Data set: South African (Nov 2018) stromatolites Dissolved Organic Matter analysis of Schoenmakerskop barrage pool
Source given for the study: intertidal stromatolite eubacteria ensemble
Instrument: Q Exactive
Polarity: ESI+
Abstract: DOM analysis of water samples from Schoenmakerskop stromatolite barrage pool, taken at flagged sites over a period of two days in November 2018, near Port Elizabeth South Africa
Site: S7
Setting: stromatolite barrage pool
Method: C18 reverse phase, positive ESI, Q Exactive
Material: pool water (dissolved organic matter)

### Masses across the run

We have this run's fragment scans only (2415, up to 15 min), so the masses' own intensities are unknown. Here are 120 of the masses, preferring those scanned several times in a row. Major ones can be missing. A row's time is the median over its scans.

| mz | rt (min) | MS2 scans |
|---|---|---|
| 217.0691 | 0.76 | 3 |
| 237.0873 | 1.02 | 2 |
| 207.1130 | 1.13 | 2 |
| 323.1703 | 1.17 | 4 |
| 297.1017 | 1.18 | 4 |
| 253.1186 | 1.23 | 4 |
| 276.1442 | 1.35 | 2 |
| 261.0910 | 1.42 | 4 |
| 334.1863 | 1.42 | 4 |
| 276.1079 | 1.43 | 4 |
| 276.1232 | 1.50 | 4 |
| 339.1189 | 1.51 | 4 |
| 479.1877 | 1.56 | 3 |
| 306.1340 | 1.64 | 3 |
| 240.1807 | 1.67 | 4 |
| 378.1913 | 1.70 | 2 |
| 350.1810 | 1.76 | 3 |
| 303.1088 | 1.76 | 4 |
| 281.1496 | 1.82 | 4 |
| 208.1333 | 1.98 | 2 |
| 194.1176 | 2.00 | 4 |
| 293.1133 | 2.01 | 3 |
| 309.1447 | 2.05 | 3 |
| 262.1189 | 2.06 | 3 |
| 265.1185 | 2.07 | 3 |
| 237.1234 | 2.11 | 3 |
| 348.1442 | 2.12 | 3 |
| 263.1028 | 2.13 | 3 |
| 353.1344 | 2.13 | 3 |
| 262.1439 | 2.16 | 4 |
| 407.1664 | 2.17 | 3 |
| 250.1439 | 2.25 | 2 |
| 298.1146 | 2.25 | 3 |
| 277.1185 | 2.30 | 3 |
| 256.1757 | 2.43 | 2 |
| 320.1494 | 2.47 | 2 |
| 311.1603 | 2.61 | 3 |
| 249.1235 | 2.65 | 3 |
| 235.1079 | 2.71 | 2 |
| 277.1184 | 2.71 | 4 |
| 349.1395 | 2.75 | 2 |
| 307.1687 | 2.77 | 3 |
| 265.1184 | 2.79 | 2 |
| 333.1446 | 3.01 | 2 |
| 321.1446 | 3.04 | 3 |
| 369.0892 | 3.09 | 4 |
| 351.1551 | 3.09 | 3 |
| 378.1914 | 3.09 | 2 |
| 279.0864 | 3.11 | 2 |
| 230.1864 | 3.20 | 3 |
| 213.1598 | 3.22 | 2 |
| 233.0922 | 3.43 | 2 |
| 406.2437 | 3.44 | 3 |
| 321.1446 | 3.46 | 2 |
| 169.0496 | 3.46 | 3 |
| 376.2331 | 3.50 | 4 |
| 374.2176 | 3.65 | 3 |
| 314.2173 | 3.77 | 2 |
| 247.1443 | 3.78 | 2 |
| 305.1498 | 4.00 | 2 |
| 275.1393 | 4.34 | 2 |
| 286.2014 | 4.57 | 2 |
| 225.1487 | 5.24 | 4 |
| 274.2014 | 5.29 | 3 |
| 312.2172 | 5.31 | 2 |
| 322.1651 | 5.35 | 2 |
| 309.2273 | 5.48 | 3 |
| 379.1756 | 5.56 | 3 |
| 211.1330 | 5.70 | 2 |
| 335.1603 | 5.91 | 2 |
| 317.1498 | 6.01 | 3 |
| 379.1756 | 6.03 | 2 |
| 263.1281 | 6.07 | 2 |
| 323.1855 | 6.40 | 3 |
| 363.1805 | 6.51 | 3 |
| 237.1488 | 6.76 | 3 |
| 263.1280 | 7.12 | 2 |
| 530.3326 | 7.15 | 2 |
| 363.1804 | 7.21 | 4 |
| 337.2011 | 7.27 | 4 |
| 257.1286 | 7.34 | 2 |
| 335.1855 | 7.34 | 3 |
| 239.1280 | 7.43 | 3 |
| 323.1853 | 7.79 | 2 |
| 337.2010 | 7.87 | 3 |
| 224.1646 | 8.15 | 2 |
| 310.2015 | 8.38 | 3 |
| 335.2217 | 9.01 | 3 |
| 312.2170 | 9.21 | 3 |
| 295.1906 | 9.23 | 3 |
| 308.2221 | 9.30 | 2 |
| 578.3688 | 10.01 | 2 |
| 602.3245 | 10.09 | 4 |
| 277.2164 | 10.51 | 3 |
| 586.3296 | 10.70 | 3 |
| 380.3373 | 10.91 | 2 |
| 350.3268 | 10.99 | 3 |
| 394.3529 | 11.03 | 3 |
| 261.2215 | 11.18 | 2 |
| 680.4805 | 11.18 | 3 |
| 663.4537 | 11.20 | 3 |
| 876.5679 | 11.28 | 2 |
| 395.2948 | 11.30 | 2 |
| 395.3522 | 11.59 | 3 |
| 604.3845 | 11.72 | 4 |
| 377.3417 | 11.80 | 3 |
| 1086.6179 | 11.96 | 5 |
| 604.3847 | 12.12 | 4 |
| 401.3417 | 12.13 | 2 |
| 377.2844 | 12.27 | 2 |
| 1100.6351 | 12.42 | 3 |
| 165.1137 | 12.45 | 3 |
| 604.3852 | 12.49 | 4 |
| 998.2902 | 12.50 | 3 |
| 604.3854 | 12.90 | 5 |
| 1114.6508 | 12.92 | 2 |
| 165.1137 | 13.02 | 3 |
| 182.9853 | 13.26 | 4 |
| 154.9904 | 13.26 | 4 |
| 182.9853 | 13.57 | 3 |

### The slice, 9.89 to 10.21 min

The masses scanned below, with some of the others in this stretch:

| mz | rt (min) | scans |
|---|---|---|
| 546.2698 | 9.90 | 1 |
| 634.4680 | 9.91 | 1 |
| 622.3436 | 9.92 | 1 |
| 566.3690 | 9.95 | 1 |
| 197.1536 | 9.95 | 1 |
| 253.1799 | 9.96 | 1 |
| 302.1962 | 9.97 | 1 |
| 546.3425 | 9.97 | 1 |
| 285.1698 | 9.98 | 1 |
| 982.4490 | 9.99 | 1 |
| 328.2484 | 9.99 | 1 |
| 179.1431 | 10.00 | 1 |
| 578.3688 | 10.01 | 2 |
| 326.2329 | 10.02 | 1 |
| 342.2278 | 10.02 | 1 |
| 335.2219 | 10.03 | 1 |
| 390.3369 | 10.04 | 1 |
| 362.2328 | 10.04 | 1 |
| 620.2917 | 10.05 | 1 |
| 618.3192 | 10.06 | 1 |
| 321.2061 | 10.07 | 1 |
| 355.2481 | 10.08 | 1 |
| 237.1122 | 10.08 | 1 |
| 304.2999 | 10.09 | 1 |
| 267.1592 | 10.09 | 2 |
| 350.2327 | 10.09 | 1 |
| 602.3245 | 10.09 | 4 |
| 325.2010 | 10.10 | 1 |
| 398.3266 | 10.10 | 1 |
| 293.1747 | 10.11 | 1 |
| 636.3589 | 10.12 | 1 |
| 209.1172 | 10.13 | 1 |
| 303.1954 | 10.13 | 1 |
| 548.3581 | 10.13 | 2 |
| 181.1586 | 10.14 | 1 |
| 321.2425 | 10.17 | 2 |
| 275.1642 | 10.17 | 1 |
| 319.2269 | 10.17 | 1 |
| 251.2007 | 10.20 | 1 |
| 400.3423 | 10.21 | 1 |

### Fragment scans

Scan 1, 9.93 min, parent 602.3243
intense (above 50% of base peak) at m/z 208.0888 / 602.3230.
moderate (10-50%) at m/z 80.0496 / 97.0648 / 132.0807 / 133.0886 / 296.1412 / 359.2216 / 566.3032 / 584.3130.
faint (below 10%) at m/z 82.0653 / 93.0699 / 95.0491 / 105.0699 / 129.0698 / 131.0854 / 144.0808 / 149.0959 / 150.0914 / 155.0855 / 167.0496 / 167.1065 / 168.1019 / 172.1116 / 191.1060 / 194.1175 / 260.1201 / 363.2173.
Ranked ion formulas (unconfirmed): C33H49NO7P+, score 0.86. Assuming C33H49NO7P+: peaks explained: 584.3130 C33H47NO6P+, 566.3032 C33H45NO5P+, 359.2216 C22H31O4+, 296.1412 C15H23NO3P+, 172.1116 C12H14N+, 168.1019 C9H14NO2+, 155.0855 C12H11+, 149.0959 C10H13O+, 132.0807 C9H10N+, 129.0698 C10H9+, 105.0699 C8H9+, 97.0648 C6H9O+, 95.0491 C6H7O+, 82.0653 C5H8N+, 80.0496 C5H6N+. Precursor loses H2O to 584.3130, 2 H2O to 566.3032.

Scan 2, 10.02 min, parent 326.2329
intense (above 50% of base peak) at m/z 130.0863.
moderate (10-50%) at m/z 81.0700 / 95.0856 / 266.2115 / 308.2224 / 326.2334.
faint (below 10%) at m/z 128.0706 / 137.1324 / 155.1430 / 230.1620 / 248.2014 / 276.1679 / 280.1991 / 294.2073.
Composition C18H32NO4+; not identified further. Estimated probability 1.00. Class: Carboxylic acids and derivatives.
Peaks:
- 81.0700 C6H9+
- 95.0856 C7H11+
- 128.0706 C6H10NO2+
- 130.0863 C6H12NO2+
- 137.1324 C10H17+
- 155.1430 C10H19O+
- 266.2115 C16H28NO2+ (C2H4O2 lost)
- 294.2073 C17H28NO3+ (CH4O lost)
- 308.2224 C18H30NO3+ (H2O lost)
- 326.2334 precursor

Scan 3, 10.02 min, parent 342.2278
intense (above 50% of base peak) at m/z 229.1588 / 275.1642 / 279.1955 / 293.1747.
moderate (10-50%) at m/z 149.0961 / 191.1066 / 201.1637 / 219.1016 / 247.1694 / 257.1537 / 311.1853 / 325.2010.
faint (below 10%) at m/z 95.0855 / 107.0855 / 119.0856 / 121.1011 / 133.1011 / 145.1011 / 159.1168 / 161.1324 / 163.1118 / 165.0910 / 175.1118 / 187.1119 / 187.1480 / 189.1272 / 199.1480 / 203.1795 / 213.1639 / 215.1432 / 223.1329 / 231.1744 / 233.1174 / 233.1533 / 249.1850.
Ion C18H32NO5+, likely [M+NH4]+ of C18H28O5; structure open. Estimated probability 0.99.
Peaks:
- 107.0855 C8H11+
- 149.0961 C10H13O+
- 161.1324 C12H17+
- 163.1118 C11H15O+
- 165.0910 C10H13O2+
- 175.1118 C12H15O+
- 187.1480 C14H19+
- 199.1480 C15H19+
- 201.1637 C15H21+
- 215.1432 C15H19O+
- 223.1329 C13H19O3+
- 229.1588 C16H21O+
- 231.1744 C16H23O+
- 233.1533 C15H21O2+
- 247.1694 C16H23O2+
- 249.1850 C16H25O2+ (C2H7NO3 lost)
- 257.1537 C17H21O2+
- 275.1642 C17H23O3+
- 279.1955 C17H27O3+ (CH5NO2 lost)
- 293.1747 C17H25O4+
- 311.1853 C17H27O5+ (CH5N lost)
- 325.2010 C18H29O5+ (NH3 lost)

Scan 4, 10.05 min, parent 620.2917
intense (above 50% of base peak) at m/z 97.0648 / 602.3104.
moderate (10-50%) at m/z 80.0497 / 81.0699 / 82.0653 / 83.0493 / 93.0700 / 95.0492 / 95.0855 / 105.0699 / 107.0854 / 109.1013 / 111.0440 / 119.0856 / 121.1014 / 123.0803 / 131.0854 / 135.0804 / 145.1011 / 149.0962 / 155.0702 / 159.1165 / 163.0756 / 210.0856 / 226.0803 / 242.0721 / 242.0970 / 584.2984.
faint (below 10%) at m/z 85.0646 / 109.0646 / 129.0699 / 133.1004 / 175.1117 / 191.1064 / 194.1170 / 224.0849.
Low-mass fragments fit 159.1165 C12H15+, 155.0702 C8H11O3+, 149.0962 C10H13O+, 131.0854 C10H11+, 129.0699 C10H9+, 119.0856 C9H11+, 111.0440 C6H7O2+, 109.1013 C8H13+, 109.0646 C7H9O+, 107.0854 C8H11+, 105.0699 C8H9+, 97.0648 C6H9O+, 95.0855 C7H11+, 95.0492 C6H7O+, 93.0700 C7H9+, 85.0646 C5H9O+, 83.0493 C5H7O+, 82.0653 C5H8N+, 81.0699 C6H9+, 80.0497 C5H6N+.

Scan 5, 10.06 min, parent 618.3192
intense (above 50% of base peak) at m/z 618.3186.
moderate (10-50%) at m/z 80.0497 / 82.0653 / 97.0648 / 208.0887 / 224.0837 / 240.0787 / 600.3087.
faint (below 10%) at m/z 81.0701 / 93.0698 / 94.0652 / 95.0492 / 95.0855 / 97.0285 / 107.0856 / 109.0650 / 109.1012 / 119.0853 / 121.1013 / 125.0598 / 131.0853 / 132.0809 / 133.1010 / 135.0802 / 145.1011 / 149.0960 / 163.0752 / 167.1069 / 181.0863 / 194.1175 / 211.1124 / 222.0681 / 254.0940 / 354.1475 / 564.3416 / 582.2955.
Ranked ion formulas (unconfirmed): C33H49NO8P+, score 0.85. Top candidate: [M+H]+ of C33H48NO8P. Assuming C33H49NO8P+: assigned product ions: 600.3087 C33H47NO7P+, 354.1475 C17H25NO5P+, 254.0940 C12H17NO3P+, 240.0787 C11H15NO3P+, 211.1124 C15H15O+, 194.1175 C11H16NO2+, 181.0863 C10H13O3+, 167.1069 C10H15O2+, 163.0752 C10H11O2+, 149.0960 C10H13O+, 132.0809 C9H10N+, 131.0853 C10H11+, 125.0598 C7H9O2+, 119.0853 C9H11+, 109.1012 C8H13+, 109.0650 C7H9O+, 107.0856 C8H11+, 97.0648 C6H9O+, 97.0285 C5H5O2+, 95.0855 C7H11+, 95.0492 C6H7O+, 94.0652 C6H8N+, 93.0698 C7H9+, 82.0653 C5H8N+, 81.0701 C6H9+, 80.0497 C5H6N+. Precursor loses H2O to 600.3087.

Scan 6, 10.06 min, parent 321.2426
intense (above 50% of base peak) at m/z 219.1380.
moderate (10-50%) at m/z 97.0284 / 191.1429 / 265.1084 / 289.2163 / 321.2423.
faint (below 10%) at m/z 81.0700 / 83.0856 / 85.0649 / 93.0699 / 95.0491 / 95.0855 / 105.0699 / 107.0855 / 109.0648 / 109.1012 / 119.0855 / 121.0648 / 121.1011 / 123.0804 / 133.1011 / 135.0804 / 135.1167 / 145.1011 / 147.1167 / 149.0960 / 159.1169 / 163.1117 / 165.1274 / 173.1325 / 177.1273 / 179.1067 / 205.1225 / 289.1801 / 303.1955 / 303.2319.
Composition C20H33O3+; not identified further. Estimated probability 1.00.
Peaks:
- 81.0700 C6H9+
- 85.0649 C5H9O+
- 93.0699 C7H9+
- 95.0855 C7H11+
- 97.0284 C5H5O2+
- 105.0699 C8H9+
- 107.0855 C8H11+
- 109.0648 C7H9O+
- 109.1012 C8H13+
- 119.0855 C9H11+
- 121.0648 C8H9O+
- 135.1167 C10H15+
- 147.1167 C11H15+
- 163.1117 C11H15O+
- 165.1274 C11H17O+
- 173.1325 C13H17+
- 177.1273 C12H17O+
- 179.1067 C11H15O2+
- 191.1429 C13H19O+
- 205.1225 C13H17O2+
- 219.1380 C14H19O2+
- 289.2163 C19H29O2+ (CH4O lost)
- 303.2319 C20H31O2+ (H2O lost)
- 321.2423 precursor

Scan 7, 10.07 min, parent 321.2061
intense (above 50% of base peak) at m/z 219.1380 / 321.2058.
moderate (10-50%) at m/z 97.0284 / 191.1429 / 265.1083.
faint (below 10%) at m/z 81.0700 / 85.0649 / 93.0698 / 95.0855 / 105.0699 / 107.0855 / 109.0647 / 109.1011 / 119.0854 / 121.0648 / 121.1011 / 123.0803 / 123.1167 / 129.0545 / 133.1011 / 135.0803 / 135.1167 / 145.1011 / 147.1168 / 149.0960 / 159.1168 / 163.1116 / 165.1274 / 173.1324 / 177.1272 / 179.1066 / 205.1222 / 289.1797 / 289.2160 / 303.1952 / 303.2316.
Ion C19H29O4+, likely [M+H]+ of C19H28O4; structure open. Estimated probability 0.71.
Peaks:
- 81.0700 C6H9+
- 85.0649 C5H9O+
- 93.0698 C7H9+
- 95.0855 C7H11+
- 97.0284 C5H5O2+
- 105.0699 C8H9+
- 107.0855 C8H11+
- 109.0647 C7H9O+
- 109.1011 C8H13+
- 119.0854 C9H11+
- 135.1167 C10H15+
- 147.1168 C11H15+
- 163.1116 C11H15O+
- 165.1274 C11H17O+
- 177.1272 C12H17O+
- 191.1429 C13H19O+
- 205.1222 C13H17O2+
- 219.1380 C14H19O2+
- 289.1797 C18H25O3+ (CH4O lost)
- 303.1952 C19H27O3+ (H2O lost)
- 321.2058 precursor

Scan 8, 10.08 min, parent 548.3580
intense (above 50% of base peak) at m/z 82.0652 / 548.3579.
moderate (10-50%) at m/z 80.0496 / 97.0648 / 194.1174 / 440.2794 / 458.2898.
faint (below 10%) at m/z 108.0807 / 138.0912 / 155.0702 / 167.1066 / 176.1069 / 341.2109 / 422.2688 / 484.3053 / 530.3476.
Tentative composition C31H50NO7+. Estimated probability 0.75.
Peaks:
- 80.0496 C5H6N+
- 82.0652 C5H8N+
- 97.0648 C6H9O+
- 108.0807 C7H10N+
- 138.0912 C8H12NO+
- 155.0702 C8H11O3+
- 176.1069 C11H14NO+
- 194.1174 C11H16NO2+
- 458.2898 C27H40NO5+ (C4H10O2 lost)
- 484.3053 C29H42NO5+
- 548.3579 precursor

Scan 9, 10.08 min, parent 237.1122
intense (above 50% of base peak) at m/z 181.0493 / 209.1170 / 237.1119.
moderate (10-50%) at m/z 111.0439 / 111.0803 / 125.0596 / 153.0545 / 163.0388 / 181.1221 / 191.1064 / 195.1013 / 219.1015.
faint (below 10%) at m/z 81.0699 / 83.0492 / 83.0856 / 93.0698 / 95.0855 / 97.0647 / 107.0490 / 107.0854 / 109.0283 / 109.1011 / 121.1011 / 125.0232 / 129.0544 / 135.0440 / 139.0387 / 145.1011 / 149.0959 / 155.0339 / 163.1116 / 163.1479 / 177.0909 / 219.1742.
Composition C13H17O4+; not identified further. Estimated probability 0.99.
Peaks:
- 83.0492 C5H7O+
- 93.0698 C7H9+
- 95.0855 C7H11+
- 107.0854 C8H11+
- 109.0283 C6H5O2+
- 111.0439 C6H7O2+
- 111.0803 C7H11O+
- 125.0232 C6H5O3+
- 125.0596 C7H9O2+
- 129.0544 C6H9O3+
- 135.0440 C8H7O2+
- 139.0387 C7H7O3+ (C6H10O lost)
- 149.0959 C10H13O+ (C3H4O3 lost)
- 153.0545 C8H9O3+ (C5H8O lost)
- 163.0388 C9H7O3+ (C4H10O lost)
- 163.1116 C11H15O+ (C2H2O3 lost)
- 181.0493 C9H9O4+ (C4H8 lost)
- 181.1221 C11H17O2+ (C2O2 lost)
- 191.1064 C12H15O2+ (CH2O2 lost)
- 195.1013 C11H15O3+ (C2H2O lost)
- 209.1170 C12H17O3+ (CO lost)
- 219.1015 C13H15O3+ (H2O lost)
- 237.1119 precursor

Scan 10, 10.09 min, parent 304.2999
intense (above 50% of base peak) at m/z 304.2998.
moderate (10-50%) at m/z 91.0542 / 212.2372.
Composition C21H38N+; not identified further. Estimated probability 1.00.
Peaks:
- 91.0542 C7H7+
- 212.2372 C14H30N+ (C7H8 lost)
- 304.2998 precursor

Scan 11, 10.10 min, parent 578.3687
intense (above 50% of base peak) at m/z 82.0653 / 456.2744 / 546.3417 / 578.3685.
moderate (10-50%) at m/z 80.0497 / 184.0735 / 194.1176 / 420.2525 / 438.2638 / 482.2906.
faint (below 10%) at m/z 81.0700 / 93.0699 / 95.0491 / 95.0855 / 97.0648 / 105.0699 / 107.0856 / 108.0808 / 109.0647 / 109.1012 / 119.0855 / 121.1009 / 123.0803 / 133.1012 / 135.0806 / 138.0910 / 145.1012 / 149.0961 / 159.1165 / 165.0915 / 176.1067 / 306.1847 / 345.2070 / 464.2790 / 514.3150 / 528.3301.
Tentative composition C32H52NO8+. A better scan would help confirm this. Estimated probability 0.79.
Peaks:
- 80.0497 C5H6N+
- 81.0700 C6H9+
- 82.0653 C5H8N+
- 93.0699 C7H9+
- 95.0491 C6H7O+
- 95.0855 C7H11+
- 97.0648 C6H9O+
- 105.0699 C8H9+
- 107.0856 C8H11+
- 108.0808 C7H10N+
- 109.0647 C7H9O+
- 109.1012 C8H13+
- 119.0855 C9H11+
- 138.0910 C8H12NO+
- 149.0961 C10H13O+
- 159.1165 C12H15+
- 165.0915 C10H13O2+
- 176.1067 C11H14NO+
- 194.1176 C11H16NO2+
- 306.1847 C21H24NO+
- 345.2070 C21H29O4+
- 464.2790 C29H38NO4+
- 482.2906 C29H40NO5+
- 514.3150 C30H44NO6+
- 546.3417 C31H48NO7+ (CH4O lost)
- 578.3685 precursor

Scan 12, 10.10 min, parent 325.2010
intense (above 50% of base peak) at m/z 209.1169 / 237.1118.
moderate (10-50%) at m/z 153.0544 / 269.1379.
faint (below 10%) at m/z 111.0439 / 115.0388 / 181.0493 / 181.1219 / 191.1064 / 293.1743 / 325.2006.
Elutes with scan 3, and together they fit one molecule, C18H28O5, as [M+NH4]+ there and [M+H]+ here. So this ion is probably C18H29O5+.
Peaks:
- 111.0439 C6H7O2+
- 153.0544 C8H9O3+
- 181.0493 C9H9O4+
- 191.1064 C12H15O2+
- 209.1169 C12H17O3+
- 237.1118 C13H17O4+ (C5H12O lost)
- 269.1379 C14H21O5+ (C4H8 lost)
- 293.1743 C17H25O4+ (CH4O lost)
- 325.2006 precursor

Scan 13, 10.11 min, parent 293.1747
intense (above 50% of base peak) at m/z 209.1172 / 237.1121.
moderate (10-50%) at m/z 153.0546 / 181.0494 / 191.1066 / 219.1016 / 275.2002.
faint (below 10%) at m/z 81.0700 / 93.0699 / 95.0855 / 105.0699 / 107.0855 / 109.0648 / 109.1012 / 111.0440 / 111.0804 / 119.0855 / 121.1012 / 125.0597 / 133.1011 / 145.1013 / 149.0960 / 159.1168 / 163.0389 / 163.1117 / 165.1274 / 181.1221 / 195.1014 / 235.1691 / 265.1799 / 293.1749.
Ion C17H25O4+, likely [M+H]+ of C17H24O4; structure open. Estimated probability 0.81.
Peaks:
- 81.0700 C6H9+
- 95.0855 C7H11+
- 107.0855 C8H11+
- 109.1012 C8H13+
- 111.0440 C6H7O2+
- 149.0960 C10H13O+
- 153.0546 C8H9O3+
- 163.0389 C9H7O3+
- 163.1117 C11H15O+
- 165.1274 C11H17O+
- 181.0494 C9H9O4+
- 181.1221 C11H17O2+
- 191.1066 C12H15O2+
- 195.1014 C11H15O3+ (C6H10O lost)
- 209.1172 C12H17O3+ (C5H8O lost)
- 219.1016 C13H15O3+ (C4H10O lost)
- 237.1121 C13H17O4+ (C4H8 lost)
- 265.1799 C16H25O3+ (CO lost)
- 293.1749 precursor

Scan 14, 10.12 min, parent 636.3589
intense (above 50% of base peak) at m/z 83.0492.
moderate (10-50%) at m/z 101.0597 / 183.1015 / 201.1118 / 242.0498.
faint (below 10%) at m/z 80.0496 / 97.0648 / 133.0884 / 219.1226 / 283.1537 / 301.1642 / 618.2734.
Ion C30H54NO13+, likely [M+NH4]+ of C30H50O13; structure open. Estimated probability 0.80.
Peaks:
- 83.0492 C5H7O+
- 97.0648 C6H9O+
- 101.0597 C5H9O2+
- 183.1015 C10H15O3+
- 201.1118 C10H17O4+
- 242.0498 C6H12NO9+
- 301.1642 C15H25O6+

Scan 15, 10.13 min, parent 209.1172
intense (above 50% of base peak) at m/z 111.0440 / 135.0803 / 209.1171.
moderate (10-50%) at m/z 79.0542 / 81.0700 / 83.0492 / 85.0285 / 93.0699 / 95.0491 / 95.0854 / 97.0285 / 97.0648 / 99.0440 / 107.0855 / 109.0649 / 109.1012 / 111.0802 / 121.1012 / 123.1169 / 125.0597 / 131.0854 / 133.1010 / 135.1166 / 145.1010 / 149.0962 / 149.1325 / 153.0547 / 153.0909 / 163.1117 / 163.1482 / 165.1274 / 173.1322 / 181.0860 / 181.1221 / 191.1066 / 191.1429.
Composition C12H17O3+; not identified further. Estimated probability 1.00.
Peaks:
- 79.0542 C6H7+
- 81.0700 C6H9+
- 83.0492 C5H7O+
- 85.0285 C4H5O2+
- 93.0699 C7H9+
- 95.0491 C6H7O+
- 95.0854 C7H11+
- 97.0285 C5H5O2+
- 97.0648 C6H9O+
- 99.0440 C5H7O2+
- 107.0855 C8H11+
- 109.0649 C7H9O+
- 109.1012 C8H13+
- 111.0440 C6H7O2+ (C6H10O lost)
- 111.0802 C7H11O+ (C5H6O2 lost)
- 123.1169 C9H15+ (C3H2O3 lost)
- 125.0597 C7H9O2+ (C5H8O lost)
- 131.0854 C10H11+ (C2H6O3 lost)
- 135.1166 C10H15+ (C2H2O3 lost)
- 149.0962 C10H13O+ (C2H4O2 lost)
- 153.0547 C8H9O3+ (C4H8 lost)
- 153.0909 C9H13O2+ (C3H4O lost)
- 163.1117 C11H15O+ (CH2O2 lost)
- 165.1274 C11H17O+ (CO2 lost)
- 181.0860 C10H13O3+ (C2H4 lost)
- 181.1221 C11H17O2+ (CO lost)
- 191.1066 C12H15O2+ (H2O lost)
- 209.1171 precursor

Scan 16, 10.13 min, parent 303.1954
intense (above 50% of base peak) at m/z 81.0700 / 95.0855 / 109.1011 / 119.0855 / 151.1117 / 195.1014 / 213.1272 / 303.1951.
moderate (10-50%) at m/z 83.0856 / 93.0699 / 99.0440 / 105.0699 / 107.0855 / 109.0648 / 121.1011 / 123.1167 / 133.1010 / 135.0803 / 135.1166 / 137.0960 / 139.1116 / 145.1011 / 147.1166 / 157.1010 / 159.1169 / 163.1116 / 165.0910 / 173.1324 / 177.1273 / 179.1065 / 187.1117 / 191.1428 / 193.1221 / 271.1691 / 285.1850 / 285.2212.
Appears at about the same time as scan 7, and the two masses fit one molecule, C19H28O4, as [M+H]+ there and [M+H-H2O]+ here. So this ion is probably C19H27O3+.
Peaks:
- 81.0700 C6H9+
- 83.0856 C6H11+
- 93.0699 C7H9+
- 95.0855 C7H11+
- 99.0440 C5H7O2+
- 105.0699 C8H9+
- 107.0855 C8H11+
- 109.0648 C7H9O+
- 109.1011 C8H13+
- 119.0855 C9H11+
- 123.1167 C9H15+
- 135.1166 C10H15+
- 137.0960 C9H13O+
- 139.1116 C9H15O+
- 147.1166 C11H15+
- 151.1117 C10H15O+
- 157.1010 C12H13+
- 159.1169 C12H15+
- 163.1116 C11H15O+
- 165.0910 C10H13O2+
- 173.1324 C13H17+
- 177.1273 C12H17O+
- 179.1065 C11H15O2+
- 187.1117 C13H15O+
- 191.1428 C13H19O+
- 193.1221 C12H17O2+
- 195.1014 C11H15O3+
- 213.1272 C15H17O+ (C4H10O2 lost)
- 271.1691 C18H23O2+ (CH4O lost)
- 285.1850 C19H25O2+ (H2O lost)
- 303.1951 precursor

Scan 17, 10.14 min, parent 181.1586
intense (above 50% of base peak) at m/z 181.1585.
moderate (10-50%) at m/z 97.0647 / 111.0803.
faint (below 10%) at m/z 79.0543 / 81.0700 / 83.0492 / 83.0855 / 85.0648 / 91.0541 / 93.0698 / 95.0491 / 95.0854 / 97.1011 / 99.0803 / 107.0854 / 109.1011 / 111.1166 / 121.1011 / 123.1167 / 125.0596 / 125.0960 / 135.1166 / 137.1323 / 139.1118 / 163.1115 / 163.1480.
Composition C12H21O+; not identified further. Estimated probability 1.00.
Peaks:
- 79.0543 C6H7+
- 81.0700 C6H9+
- 83.0492 C5H7O+ (C7H14 lost)
- 83.0855 C6H11+ (C6H10O lost)
- 85.0648 C5H9O+ (C7H12 lost)
- 91.0541 C7H7+
- 93.0698 C7H9+ (C5H12O lost)
- 95.0491 C6H7O+ (C6H14 lost)
- 95.0854 C7H11+ (C5H10O lost)
- 97.0647 C6H9O+ (C6H12 lost)
- 97.1011 C7H13+ (C5H8O lost)
- 99.0803 C6H11O+ (C6H10 lost)
- 107.0854 C8H11+ (C4H10O lost)
- 109.1011 C8H13+ (C4H8O lost)
- 111.0803 C7H11O+ (C5H10 lost)
- 111.1166 C8H15+ (C4H6O lost)
- 123.1167 C9H15+ (C3H6O lost)
- 125.0960 C8H13O+ (C4H8 lost)
- 135.1166 C10H15+ (C2H6O lost)
- 137.1323 C10H17+ (C2H4O lost)
- 139.1118 C9H15O+ (C3H6 lost)
- 163.1480 C12H19+ (H2O lost)
- 181.1585 precursor

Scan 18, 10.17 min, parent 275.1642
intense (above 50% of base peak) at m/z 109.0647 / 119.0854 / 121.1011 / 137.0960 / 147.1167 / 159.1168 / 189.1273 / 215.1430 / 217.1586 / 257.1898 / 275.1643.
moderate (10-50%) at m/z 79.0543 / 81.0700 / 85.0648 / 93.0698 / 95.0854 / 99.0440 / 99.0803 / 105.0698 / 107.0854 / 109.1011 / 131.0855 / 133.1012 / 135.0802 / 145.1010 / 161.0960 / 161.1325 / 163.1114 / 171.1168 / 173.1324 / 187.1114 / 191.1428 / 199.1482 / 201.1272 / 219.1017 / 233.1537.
Composition C17H23O3+; not identified further. Estimated probability 1.00.
Peaks:
- 79.0543 C6H7+
- 81.0700 C6H9+
- 85.0648 C5H9O+
- 93.0698 C7H9+
- 95.0854 C7H11+
- 99.0440 C5H7O2+
- 99.0803 C6H11O+
- 105.0698 C8H9+
- 107.0854 C8H11+
- 109.0647 C7H9O+
- 109.1011 C8H13+
- 119.0854 C9H11+
- 131.0855 C10H11+
- 137.0960 C9H13O+
- 147.1167 C11H15+
- 159.1168 C12H15+
- 161.0960 C11H13O+
- 161.1325 C12H17+
- 163.1114 C11H15O+
- 171.1168 C13H15+
- 173.1324 C13H17+
- 187.1114 C13H15O+ (C4H8O2 lost)
- 189.1273 C13H17O+ (C4H6O2 lost)
- 191.1428 C13H19O+ (C4H4O2 lost)
- 199.1482 C15H19+ (C2H4O3 lost)
- 201.1272 C14H17O+ (C3H6O2 lost)
- 215.1430 C15H19O+ (C2H4O2 lost)
- 217.1586 C15H21O+ (C2H2O2 lost)
- 219.1017 C13H15O3+ (C4H8 lost)
- 233.1537 C15H21O2+ (C2H2O lost)
- 275.1643 precursor

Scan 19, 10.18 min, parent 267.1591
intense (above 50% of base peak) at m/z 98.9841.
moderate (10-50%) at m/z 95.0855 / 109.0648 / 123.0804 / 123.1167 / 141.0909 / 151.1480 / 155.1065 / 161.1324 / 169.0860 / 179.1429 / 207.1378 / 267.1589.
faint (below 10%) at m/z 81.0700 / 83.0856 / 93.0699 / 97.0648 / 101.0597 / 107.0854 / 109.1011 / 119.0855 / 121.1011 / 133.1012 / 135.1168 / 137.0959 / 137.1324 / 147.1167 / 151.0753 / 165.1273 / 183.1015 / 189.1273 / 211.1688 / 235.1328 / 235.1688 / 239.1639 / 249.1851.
Composition C15H23O4+; not identified further. Estimated probability 0.98.
Peaks:
- 81.0700 C6H9+
- 83.0856 C6H11+
- 93.0699 C7H9+
- 95.0855 C7H11+
- 97.0648 C6H9O+
- 107.0854 C8H11+
- 109.0648 C7H9O+
- 109.1011 C8H13+
- 119.0855 C9H11+
- 123.1167 C9H15+
- 135.1168 C10H15+
- 137.0959 C9H13O+
- 137.1324 C10H17+
- 141.0909 C8H13O2+
- 147.1167 C11H15+
- 151.0753 C9H11O2+
- 151.1480 C11H19+
- 155.1065 C9H15O2+
- 161.1324 C12H17+
- 165.1273 C11H17O+
- 169.0860 C9H13O3+ (C6H10O lost)
- 179.1429 C12H19O+ (C3H4O3 lost)
- 183.1015 C10H15O3+ (C5H8O lost)
- 189.1273 C13H17O+ (C2H6O3 lost)
- 207.1378 C13H19O2+ (C2H4O2 lost)
- 211.1688 C13H23O2+ (C2O2 lost)
- 235.1328 C14H19O3+ (CH4O lost)
- 239.1639 C14H23O3+ (CO lost)
- 267.1589 precursor

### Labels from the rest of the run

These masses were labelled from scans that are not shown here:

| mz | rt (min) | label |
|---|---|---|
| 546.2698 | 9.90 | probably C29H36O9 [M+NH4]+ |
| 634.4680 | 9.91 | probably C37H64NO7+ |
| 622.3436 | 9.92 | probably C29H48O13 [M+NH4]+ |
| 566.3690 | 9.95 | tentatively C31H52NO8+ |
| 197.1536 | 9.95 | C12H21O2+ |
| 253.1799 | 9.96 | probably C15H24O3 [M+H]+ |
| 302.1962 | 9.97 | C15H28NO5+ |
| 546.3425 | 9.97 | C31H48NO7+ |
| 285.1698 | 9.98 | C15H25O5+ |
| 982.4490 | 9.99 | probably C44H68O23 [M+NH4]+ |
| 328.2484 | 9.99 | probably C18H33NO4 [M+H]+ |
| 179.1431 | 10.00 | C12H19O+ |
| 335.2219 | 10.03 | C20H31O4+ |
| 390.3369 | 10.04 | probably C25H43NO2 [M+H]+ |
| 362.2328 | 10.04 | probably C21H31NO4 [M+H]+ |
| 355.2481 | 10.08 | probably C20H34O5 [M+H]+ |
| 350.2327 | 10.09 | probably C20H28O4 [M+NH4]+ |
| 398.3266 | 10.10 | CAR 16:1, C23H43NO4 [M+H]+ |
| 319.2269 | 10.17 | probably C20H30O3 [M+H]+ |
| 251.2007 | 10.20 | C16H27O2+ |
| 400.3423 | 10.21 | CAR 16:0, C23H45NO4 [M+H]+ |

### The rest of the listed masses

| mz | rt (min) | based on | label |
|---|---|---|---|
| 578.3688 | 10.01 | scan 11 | tentatively C32H52NO8+ |
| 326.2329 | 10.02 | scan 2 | C18H32NO4+ |
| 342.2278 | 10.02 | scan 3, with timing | probably [M+NH4]+ of the molecule that gives 325.2010 (C18H28O5) |
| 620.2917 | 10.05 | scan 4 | not assigned |
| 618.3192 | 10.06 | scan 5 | not assigned |
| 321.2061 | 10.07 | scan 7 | probably C19H28O4 [M+H]+ |
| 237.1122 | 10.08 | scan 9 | C13H17O4+ |
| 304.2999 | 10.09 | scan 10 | C21H38N+ |
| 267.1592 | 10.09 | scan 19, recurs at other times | C15H23O4+ (perhaps background, or a peak's tail) |
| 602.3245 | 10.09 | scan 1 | not assigned |
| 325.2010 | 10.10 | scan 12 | probably C18H28O5 [M+H]+ |
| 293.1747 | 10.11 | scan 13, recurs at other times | probably C17H24O4 [M+H]+ (perhaps background, or a peak's tail) |
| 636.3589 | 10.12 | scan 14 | probably C30H50O13 [M+NH4]+ |
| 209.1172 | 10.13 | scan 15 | C12H17O3+ |
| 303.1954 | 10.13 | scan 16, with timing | probably [M+H-H2O]+ of the molecule that gives 321.2061 (C19H28O4) |
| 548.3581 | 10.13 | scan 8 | tentatively C31H50NO7+ |
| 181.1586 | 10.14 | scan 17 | C12H21O+ |
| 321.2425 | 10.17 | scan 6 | C20H33O3+ |
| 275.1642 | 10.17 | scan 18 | C17H23O3+ |

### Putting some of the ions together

- At 10.07 min, 2 masses probably come from one molecule, C19H28O4: 321.2061 [M+H]+ and 303.1954 [M+H-H2O]+.
- At 10.10 min, 2 masses probably come from one molecule, C18H28O5: 325.2010 [M+H]+ and 342.2278 [M+NH4]+.